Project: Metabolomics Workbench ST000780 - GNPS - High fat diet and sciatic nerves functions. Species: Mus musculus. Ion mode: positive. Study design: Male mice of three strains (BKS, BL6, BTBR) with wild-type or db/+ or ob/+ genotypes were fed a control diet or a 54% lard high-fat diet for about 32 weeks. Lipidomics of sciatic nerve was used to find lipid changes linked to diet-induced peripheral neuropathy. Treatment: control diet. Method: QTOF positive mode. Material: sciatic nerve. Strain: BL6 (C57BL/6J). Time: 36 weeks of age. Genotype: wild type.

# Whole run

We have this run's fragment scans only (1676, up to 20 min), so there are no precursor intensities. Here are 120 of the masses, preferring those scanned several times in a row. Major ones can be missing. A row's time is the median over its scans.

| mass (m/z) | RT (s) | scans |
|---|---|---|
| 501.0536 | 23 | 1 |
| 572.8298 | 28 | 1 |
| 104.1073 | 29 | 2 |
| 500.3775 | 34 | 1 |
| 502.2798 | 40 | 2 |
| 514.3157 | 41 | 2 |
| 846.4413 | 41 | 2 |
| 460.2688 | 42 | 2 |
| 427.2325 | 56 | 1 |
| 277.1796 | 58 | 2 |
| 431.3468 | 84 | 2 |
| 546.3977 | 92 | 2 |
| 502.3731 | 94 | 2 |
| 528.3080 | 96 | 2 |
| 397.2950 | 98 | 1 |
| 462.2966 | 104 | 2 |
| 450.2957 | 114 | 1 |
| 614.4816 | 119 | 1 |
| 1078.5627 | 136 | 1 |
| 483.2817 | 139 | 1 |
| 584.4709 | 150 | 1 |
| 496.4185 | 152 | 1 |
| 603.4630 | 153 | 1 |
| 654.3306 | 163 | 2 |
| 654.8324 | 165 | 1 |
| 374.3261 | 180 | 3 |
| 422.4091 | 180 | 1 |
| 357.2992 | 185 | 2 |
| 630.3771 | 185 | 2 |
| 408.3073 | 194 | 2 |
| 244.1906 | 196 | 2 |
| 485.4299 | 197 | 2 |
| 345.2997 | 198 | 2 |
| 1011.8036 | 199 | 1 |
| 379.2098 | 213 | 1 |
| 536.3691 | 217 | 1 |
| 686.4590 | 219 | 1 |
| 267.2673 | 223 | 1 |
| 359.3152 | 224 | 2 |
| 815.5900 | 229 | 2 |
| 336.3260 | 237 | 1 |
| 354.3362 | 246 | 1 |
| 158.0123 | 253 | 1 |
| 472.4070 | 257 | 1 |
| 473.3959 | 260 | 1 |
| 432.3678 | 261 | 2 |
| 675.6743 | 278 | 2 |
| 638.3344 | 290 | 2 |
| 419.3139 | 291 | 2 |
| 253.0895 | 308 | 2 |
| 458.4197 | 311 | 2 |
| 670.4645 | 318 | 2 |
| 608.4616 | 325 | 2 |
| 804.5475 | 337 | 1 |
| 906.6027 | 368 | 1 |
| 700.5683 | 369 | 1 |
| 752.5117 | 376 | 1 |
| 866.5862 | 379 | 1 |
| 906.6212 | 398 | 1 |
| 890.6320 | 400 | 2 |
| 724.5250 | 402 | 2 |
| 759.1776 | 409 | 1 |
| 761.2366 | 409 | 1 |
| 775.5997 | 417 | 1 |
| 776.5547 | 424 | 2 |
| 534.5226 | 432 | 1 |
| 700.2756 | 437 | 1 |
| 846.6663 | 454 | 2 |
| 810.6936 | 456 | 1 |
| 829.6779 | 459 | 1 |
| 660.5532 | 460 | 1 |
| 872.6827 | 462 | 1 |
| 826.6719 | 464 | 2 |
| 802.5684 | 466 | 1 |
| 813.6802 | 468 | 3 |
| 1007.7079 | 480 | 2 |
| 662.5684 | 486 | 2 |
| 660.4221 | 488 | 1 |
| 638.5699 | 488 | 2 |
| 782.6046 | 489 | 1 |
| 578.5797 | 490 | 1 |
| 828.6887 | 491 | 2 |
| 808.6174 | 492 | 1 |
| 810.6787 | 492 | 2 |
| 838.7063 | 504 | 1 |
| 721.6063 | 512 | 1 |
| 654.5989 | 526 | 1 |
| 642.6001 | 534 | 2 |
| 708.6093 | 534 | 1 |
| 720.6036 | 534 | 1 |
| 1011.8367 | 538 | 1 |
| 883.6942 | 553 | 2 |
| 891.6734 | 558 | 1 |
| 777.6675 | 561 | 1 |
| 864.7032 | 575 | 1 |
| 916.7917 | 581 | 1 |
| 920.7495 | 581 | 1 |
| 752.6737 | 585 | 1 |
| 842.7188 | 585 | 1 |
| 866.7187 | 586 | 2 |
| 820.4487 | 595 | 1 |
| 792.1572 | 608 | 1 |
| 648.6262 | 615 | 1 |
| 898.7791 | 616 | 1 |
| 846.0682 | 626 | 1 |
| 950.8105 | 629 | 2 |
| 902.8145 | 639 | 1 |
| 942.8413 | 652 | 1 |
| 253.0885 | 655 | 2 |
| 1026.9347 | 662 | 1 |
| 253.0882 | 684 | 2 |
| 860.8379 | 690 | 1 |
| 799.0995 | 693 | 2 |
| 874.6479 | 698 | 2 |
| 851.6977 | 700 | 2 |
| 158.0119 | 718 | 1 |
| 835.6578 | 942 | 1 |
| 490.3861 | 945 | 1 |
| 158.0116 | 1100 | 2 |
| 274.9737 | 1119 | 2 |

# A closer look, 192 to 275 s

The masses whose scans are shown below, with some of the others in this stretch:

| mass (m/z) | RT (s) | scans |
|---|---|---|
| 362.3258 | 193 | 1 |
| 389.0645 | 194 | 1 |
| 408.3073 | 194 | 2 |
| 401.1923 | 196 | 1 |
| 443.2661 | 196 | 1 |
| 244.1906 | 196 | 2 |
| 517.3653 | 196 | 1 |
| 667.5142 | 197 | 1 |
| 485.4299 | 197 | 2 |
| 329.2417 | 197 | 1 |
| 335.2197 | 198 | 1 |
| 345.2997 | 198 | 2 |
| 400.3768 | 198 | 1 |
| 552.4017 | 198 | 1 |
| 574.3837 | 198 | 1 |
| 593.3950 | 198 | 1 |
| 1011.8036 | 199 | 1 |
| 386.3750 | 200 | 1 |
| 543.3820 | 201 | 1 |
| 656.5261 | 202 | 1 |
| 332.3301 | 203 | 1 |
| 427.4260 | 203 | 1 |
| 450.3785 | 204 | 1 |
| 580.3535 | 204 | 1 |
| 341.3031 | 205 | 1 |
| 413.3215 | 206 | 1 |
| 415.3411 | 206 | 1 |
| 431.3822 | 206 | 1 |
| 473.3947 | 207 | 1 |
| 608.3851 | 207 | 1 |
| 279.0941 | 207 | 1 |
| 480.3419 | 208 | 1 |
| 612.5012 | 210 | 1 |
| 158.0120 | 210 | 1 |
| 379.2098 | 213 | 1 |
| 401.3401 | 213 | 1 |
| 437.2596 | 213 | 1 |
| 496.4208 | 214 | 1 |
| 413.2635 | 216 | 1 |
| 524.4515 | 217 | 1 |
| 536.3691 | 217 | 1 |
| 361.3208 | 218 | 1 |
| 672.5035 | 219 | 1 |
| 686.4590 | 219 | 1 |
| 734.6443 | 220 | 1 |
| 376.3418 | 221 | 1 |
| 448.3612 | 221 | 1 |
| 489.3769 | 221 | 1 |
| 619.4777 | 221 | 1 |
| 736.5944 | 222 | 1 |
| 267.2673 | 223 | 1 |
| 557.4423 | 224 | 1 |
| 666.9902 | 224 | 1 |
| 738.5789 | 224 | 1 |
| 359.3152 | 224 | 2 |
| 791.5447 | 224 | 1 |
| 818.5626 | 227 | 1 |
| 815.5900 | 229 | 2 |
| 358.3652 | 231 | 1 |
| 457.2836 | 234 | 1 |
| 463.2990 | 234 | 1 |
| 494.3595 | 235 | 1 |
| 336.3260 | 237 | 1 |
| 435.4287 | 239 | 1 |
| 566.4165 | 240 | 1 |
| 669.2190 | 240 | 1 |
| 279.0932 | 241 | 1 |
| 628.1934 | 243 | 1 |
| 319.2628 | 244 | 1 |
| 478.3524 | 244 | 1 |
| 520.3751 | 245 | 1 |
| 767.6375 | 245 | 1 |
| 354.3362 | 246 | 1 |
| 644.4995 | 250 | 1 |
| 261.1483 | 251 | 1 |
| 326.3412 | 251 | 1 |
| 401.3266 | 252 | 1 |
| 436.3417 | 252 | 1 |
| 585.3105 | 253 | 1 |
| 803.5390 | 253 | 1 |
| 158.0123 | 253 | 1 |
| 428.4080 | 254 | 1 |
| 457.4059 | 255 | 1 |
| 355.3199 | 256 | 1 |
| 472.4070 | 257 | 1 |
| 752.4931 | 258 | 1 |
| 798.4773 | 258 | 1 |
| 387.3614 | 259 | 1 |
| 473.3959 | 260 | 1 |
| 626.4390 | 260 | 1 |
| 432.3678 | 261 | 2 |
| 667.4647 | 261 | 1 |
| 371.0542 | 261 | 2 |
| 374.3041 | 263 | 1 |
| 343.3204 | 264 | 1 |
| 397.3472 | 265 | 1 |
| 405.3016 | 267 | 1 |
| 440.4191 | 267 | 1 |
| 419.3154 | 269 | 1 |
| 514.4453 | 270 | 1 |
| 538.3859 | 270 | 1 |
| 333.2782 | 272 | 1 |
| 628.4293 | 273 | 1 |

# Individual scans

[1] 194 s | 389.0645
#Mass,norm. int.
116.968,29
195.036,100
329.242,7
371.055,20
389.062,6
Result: Possibly a dimer of the ion at 195.036. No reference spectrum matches. Ranked ion formulas (unconfirmed): C13H18N4O6PS+, score 0.08. Losses from the precursor: H2O to 371.055.

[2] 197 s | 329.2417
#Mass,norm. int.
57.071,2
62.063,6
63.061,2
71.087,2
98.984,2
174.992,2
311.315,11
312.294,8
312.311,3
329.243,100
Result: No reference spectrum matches. No confident formula. Fragments with one fitting formula: 57.071 C4H9+.

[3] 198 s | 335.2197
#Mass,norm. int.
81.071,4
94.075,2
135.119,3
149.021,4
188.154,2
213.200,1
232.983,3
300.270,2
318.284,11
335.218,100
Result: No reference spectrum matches. No confident formula. Fragments with one fitting formula: 81.071 C6H9+.

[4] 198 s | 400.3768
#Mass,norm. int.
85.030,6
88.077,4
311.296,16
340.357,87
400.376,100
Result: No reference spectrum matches. Ranked ion formulas (unconfirmed): C24H50NO3+, score 0.69. If right, neutral C24H49NO3, [M+H]+. If C24H50NO3+: assigned product ions: 340.357 C22H46NO+, 311.296 C20H39O2+, 88.077 C4H10NO+. Losses from the precursor: C2H4O2 to 340.357.

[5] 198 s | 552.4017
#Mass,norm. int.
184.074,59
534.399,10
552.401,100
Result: Likely the lipid LPC 20:0 or its isomer PC O-20:0 (C28H58NO7P, [M+H]+).
Peaks:
- m/z 552.401 precursor
- m/z 184.074 C5H15NO4P+

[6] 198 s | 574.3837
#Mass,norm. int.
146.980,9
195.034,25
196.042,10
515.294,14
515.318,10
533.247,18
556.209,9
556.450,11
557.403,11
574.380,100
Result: Appears at about the same time as scan 5, and together they fit one molecule, C28H58NO7P, as [M+H]+ there and [M+Na]+ here. So this ion is probably C28H58NNaO7P+.

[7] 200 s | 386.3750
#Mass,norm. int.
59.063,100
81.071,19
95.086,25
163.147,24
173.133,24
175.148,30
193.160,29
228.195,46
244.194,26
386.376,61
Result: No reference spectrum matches. No confident formula. Fragments with one fitting formula: 173.133 C13H17+, 95.086 C7H11+, 81.071 C6H9+.

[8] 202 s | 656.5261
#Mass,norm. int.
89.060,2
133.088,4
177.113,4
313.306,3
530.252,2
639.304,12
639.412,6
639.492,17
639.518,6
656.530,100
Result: Ion formula probably C34H74NO10+. This spectrum alone may not be enough to confirm it.

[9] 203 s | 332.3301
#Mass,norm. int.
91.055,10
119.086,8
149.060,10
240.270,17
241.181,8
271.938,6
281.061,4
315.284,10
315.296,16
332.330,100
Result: [M]+ of C23H42N; probably Benzyl-dimethyl-tetradecylammonium, CCCCCCCCCCCCCC[N+](C)(C)Cc1ccccc1 or a near isomer.

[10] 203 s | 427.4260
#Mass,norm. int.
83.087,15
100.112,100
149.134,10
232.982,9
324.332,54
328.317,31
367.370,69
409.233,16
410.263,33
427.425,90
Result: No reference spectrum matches. No confident formula. Fragments with one fitting formula: 100.112 C6H14N+, 83.087 C6H11+.

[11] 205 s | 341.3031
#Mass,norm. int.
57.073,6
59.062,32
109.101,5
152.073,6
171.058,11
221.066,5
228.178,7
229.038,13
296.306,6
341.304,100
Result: Ion formula probably C21H41O3+. This ion alone may not settle the call.

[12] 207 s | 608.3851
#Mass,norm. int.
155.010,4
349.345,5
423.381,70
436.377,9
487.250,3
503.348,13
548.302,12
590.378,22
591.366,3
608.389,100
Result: A weak lead: LPS 24:1, C30H58NO9P, [M+H]+.
Peaks:
- m/z 608.389 precursor
- m/z 591.366 C30H56O9P+ (NH3 lost)
- m/z 590.378 C30H57NO8P+ (H2O lost)
- m/z 503.348 C27H52O6P+
- m/z 436.377 C27H50NO3+
- m/z 423.381 C27H51O3+
- m/z 349.345 C24H45O+
- m/z 155.010 C3H8O5P+

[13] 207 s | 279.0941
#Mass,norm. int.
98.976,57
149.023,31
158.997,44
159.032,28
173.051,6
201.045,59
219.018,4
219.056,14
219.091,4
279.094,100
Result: Triphenylphosphine oxide, O=P(c1ccccc1)(c1ccccc1)c1ccccc1 or a close isomer (C18H15OP, [M+H]+). Much of the strong signal is not assigned to this ion.

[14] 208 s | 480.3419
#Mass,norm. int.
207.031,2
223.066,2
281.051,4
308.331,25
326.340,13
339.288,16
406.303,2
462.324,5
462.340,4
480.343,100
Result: A weak lead: LPC O-16:1, C24H50NO6P, [M+H]+.
Peaks:
- m/z 480.343 precursor
- m/z 339.288 C21H39O3+
- m/z 326.340 C21H44NO+
- m/z 308.331 C21H42N+

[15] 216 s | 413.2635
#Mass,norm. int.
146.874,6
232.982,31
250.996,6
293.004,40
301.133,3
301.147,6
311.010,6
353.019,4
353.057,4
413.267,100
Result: Ion formula probably C24H38NaO4+.

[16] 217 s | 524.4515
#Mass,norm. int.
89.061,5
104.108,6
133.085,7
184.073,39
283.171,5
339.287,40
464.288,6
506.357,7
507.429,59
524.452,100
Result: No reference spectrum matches. No confident formula. Losses from the precursor: NH3 to 507.429. Fragments with one fitting formula: 104.108 C5H14NO+, 89.061 C4H9O2+.

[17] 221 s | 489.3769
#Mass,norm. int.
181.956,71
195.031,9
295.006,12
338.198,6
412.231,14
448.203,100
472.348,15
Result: Ion formula probably C27H53O7+. This ion alone may not settle the call. Much of the strong signal is not assigned to this ion.

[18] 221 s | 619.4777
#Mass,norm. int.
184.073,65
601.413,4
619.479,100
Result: Likely formula C33H67N2O6P ([M+H]+, ion C33H68N2O6P+). Likely class: Sphingolipids.
Peaks:
- m/z 619.479 precursor
- m/z 184.073 C5H15NO4P+

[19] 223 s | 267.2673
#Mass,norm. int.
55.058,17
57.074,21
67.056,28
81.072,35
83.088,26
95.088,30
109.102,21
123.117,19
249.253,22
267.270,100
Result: Composition C18H35O+; not identified further. This scan alone may not settle the call.

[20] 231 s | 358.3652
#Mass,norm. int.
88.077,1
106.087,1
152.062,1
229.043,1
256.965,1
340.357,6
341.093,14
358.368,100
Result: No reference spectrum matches. No confident formula. Losses from the precursor: H2O to 340.357. Fragments with one fitting formula: 106.087 C4H12NO2+, 88.077 C4H10NO+.

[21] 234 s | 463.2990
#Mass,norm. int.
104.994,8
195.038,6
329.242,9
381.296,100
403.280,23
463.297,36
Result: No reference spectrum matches. Ranked ion formulas (unconfirmed): C22H43N2O8+, score 0.13. Losses from the precursor: C2H4O2 to 403.280.

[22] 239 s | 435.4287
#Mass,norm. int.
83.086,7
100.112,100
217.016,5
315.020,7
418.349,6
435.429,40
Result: Likely formula C28H54N2O ([M+H]+, ion C28H55N2O+).
Peaks:
- m/z 435.429 precursor
- m/z 100.112 C6H14N+
- m/z 83.086 C6H11+

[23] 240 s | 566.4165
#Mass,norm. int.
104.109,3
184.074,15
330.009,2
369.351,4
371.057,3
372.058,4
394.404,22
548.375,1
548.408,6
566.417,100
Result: A weak lead: LPC 21:0, C29H60NO7P, [M+H]+.
Peaks:
- m/z 566.417 precursor
- m/z 548.408 C29H59NO6P+ (H2O lost)
- m/z 394.404 C26H52NO+
- m/z 369.351 C27H45+
- m/z 184.074 C5H15NO4P+

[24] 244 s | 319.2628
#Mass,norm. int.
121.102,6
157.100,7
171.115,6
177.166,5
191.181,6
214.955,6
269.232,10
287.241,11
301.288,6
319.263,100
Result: Ion formula probably C21H35O2+.

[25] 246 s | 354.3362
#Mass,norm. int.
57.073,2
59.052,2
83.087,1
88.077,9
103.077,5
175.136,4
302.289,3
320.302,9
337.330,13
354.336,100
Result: Ion formula probably C22H44NO2+. This ion alone may not settle the call.

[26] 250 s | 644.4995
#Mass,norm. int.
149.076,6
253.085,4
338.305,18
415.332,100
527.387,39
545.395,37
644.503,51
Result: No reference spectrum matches. Ranked ion formulas (unconfirmed): C36H71NO6P+, score 0.63. If right, neutral C36H70NO6P, [M+H]+. If C36H71NO6P+: assigned ions: 545.395 C30H58O6P+, 527.387 C30H56O5P+, 415.332 C24H48O3P+, 338.305 C21H40NO2+.

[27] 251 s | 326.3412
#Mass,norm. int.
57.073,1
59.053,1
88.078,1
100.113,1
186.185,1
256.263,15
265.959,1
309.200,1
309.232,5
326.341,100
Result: Likely formula C21H43NO ([M+H]+, ion C21H44NO+).
Ranked candidates for C21H43NO [M+H]+:
- N-(3-methylbutyl)hexadecanamide, CCCCCCCCCCCCCCCC(=O)NCCC(C)C (0.07)
- amylamine-C16:0, CCCCCCCCCCCCCCCC(=O)NCCCCC (0.04)
- CCCCCCCCCCCCCCCC(=O)NCC(C)CC (in silico) (0.04)
- none of these (0.85)
Peaks:
- m/z 326.341 precursor
- m/z 256.263 C16H34NO+ (C5H10 lost)
- m/z 186.185 C11H24NO+
- m/z 100.113 C6H14N+

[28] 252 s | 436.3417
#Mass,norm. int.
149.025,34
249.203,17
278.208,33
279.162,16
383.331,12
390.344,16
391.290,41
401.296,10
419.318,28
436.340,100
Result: Ion formula probably C26H46NO4+. This scan alone may not settle the call.

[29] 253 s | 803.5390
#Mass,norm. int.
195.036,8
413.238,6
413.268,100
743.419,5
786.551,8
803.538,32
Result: Ion formula probably C48H76NaO8+. Likely class: Steroids and steroid derivatives.

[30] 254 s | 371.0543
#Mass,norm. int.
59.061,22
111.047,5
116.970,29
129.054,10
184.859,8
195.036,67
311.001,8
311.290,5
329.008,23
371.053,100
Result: Ion formula probably C22H11O6+. Possibly formed in the source.

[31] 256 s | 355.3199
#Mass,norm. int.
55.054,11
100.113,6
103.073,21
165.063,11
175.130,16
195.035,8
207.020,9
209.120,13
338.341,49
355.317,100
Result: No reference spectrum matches. No confident formula. Fragments with one fitting formula: 100.113 C6H14N+, 55.054 C4H7+.

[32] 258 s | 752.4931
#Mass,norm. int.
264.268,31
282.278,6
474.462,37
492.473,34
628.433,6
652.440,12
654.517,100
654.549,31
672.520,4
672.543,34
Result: Likely formula C38H73NO11S ([M+H]+, ion C38H74NO11S+).
Peaks:
- m/z 672.543 C38H74NO8+ (SO3 lost)
- m/z 654.517 C34H72NO10+ (C4H2OS lost)
- m/z 652.440 C36H62NO9+
- m/z 282.278 C18H36NO+
- m/z 264.268 C18H34N+

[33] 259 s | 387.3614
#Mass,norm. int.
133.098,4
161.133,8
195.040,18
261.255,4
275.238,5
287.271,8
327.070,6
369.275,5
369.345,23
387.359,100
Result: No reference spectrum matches. No confident formula. Fragments with one fitting formula: 161.133 C12H17+.

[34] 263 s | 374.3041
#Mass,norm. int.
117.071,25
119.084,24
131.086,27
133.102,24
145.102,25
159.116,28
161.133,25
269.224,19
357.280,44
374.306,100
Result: Ion formula probably C24H40NO2+.
Peaks:
- m/z 374.306 precursor
- m/z 357.280 C24H37O2+ (NH3 lost)
- m/z 161.133 C12H17+
- m/z 159.116 C12H15+
- m/z 145.102 C11H13+
- m/z 133.102 C10H13+
- m/z 131.086 C10H11+
- m/z 119.084 C9H11+
- m/z 117.071 C9H9+

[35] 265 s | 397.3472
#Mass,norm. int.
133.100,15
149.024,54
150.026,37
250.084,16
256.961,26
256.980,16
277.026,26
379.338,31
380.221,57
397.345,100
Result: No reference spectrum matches. No confident formula. Losses from the precursor: H2O to 379.338.

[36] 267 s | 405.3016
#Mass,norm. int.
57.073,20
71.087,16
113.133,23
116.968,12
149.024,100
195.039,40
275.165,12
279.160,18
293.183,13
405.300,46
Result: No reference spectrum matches. No confident formula. Fragments with one fitting formula: 113.133 C8H17+, 71.087 C5H11+.

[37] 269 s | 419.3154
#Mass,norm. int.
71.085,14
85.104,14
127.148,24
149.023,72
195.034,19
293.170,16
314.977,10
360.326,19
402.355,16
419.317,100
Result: Likely formula C26H42O4 ([M+H]+, ion C26H43O4+). Likely class: Benzene and substituted derivatives.
Ranked candidates for C26H42O4 [M+H]+:
- Diisononyl phthalate, CC(C)CCCCCCOC(=O)c1ccccc1C(=O)OCCCCCCC(C)C (0.11)
- Bis(3,5,5-trimethylhexyl) phthalate, CC(CCOC(=O)c1ccccc1C(=O)OCCC(C)CC(C)(C)C)CC(C)(C)C (0.06)
- none of these (0.83)
Peaks:
- m/z 419.317 precursor
- m/z 149.023 C8H5O3+
- m/z 127.148 C9H19+
- m/z 71.085 C5H11+

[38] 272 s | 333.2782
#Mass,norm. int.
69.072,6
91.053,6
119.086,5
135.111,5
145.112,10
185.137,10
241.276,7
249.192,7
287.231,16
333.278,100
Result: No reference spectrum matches. No confident formula. Fragments with one fitting formula: 119.086 C9H11+.

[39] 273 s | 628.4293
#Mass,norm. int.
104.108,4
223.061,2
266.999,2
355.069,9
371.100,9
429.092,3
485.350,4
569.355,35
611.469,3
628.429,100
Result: Likely formula C32H64NO7P ([M+Na]+, ion C32H64NNaO7P+). Likely class: Glycerophospholipids.
Peaks:
- m/z 628.429 precursor
- m/z 569.355 C29H55NaO7P+ (C3H9N lost)
- m/z 104.108 C5H14NO+

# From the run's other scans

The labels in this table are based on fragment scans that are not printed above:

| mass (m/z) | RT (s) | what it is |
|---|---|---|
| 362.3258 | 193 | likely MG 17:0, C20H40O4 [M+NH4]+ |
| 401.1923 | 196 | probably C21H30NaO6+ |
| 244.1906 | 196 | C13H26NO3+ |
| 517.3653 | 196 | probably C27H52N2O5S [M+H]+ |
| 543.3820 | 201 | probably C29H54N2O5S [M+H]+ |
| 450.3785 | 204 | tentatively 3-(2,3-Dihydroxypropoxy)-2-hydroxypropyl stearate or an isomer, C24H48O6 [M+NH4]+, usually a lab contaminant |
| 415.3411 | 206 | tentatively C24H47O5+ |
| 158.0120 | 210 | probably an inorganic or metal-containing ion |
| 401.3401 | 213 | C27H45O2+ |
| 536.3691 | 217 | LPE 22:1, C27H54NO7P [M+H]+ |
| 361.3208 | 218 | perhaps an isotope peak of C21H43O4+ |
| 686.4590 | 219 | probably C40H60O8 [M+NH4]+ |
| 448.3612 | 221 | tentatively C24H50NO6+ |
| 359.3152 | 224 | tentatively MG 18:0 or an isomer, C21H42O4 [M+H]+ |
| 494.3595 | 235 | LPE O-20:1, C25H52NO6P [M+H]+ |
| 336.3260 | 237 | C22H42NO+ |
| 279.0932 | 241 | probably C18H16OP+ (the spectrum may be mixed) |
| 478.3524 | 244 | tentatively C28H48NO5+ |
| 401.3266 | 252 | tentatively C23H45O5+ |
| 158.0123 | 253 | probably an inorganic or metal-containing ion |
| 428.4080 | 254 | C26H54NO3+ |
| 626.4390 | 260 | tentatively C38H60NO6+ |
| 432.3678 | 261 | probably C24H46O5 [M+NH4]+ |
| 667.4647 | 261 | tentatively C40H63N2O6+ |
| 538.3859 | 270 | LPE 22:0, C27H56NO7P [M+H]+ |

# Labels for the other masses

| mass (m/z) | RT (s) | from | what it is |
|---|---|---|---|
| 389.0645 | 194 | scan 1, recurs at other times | unassigned (perhaps background, or a peak's tail) |
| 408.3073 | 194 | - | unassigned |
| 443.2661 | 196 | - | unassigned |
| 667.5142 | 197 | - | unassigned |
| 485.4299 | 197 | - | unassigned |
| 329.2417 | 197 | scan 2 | unassigned |
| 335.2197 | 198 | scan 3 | unassigned |
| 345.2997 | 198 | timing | probably [M+H]+ of the molecule that gives 362.3258 (likely MG 17:0) |
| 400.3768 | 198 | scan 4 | unassigned |
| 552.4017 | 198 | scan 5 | likely LPC 20:0 or its isomer PC O-20:0, C28H58NO7P [M+H]+, often an added standard |
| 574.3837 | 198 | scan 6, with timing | probably [M+Na]+ of the molecule that gives 552.4017 (likely LPC 20:0 or its isomer PC O-20:0), often an added standard |
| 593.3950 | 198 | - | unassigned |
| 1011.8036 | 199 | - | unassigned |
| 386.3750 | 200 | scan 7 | unassigned |
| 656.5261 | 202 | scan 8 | tentatively C34H74NO10+ |
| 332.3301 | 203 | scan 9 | likely Benzyl-dimethyl-tetradecylammonium or an isomer, C23H42N [M]+, usually a lab contaminant |
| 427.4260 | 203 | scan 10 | unassigned |
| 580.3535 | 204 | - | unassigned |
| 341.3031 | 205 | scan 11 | tentatively C21H41O3+ |
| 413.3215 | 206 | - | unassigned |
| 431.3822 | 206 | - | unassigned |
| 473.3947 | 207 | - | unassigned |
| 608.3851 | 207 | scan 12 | tentatively LPS 24:1, C30H58NO9P [M+H]+ |
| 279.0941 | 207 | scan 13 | likely Triphenylphosphine oxide or an isomer, C18H15OP [M+H]+ (the spectrum may be mixed), usually a lab contaminant |
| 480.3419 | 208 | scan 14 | tentatively LPC O-16:1, C24H50NO6P [M+H]+ |
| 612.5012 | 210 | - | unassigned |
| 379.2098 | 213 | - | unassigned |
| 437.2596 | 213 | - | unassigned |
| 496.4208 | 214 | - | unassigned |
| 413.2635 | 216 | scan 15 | tentatively C24H38NaO4+ |
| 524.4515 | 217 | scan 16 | unassigned |
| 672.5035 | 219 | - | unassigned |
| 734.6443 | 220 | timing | probably [2M+NH4]+ of the molecule that gives 359.3152 (tentatively MG 18:0 or an isomer) |
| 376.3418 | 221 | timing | probably [M+NH4]+ of the molecule that gives 359.3152 (tentatively MG 18:0 or an isomer) |
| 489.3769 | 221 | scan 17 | tentatively C27H53O7+ (the spectrum may be mixed) |
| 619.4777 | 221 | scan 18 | probably C33H67N2O6P [M+H]+ |
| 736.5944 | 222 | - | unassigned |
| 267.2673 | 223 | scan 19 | probably C18H35O+ |
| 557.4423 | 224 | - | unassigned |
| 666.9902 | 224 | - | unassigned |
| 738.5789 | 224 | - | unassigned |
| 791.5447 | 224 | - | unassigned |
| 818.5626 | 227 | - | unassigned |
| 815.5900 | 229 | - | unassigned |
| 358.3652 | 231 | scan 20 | unassigned |
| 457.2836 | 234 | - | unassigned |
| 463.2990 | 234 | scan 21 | unassigned |
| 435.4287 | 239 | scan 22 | probably C28H54N2O [M+H]+ |
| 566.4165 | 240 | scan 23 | tentatively LPC 21:0, C29H60NO7P [M+H]+ |
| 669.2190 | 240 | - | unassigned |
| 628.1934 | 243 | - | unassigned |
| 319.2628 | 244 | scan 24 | tentatively C21H35O2+ |
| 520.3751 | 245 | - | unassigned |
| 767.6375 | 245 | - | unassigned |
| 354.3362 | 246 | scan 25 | tentatively C22H44NO2+ |
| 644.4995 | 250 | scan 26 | unassigned |
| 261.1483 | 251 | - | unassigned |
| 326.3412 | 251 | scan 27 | probably C21H43NO [M+H]+ |
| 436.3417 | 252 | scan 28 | tentatively C26H46NO4+ |
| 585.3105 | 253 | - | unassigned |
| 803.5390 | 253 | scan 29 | tentatively C48H76NaO8+ |
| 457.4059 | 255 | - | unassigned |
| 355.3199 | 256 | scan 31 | unassigned |
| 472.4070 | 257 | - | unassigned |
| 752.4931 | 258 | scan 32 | probably C38H73NO11S [M+H]+ |
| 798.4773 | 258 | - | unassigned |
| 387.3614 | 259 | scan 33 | unassigned |
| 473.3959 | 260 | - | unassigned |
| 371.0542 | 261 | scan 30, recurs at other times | tentatively C22H11O6+ (perhaps background, or a peak's tail) |
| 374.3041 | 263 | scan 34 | tentatively C24H40NO2+ |
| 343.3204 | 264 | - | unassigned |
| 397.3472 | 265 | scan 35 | unassigned |
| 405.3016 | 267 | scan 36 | unassigned |
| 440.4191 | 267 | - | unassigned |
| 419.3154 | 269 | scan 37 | probably C26H42O4 [M+H]+ |
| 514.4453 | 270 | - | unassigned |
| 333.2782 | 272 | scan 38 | unassigned |
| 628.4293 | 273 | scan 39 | probably C32H64NO7P [M+Na]+ |

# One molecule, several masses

- At 193 s, 2 masses probably come from one molecule, likely MG 17:0 (C20H40O4): 362.3258 [M+NH4]+ and 345.2997 [M+H]+.
- At 198 s, 2 masses probably come from one molecule, likely LPC 20:0 or its isomer PC O-20:0 (C28H58NO7P), often an added standard: 552.4017 [M+H]+ and 574.3837 [M+Na]+.
- At 224 s, 3 masses probably come from one molecule, tentatively MG 18:0 or an isomer (C21H42O4): 359.3152 [M+H]+, 376.3418 [M+NH4]+ and 734.6443 [2M+NH4]+.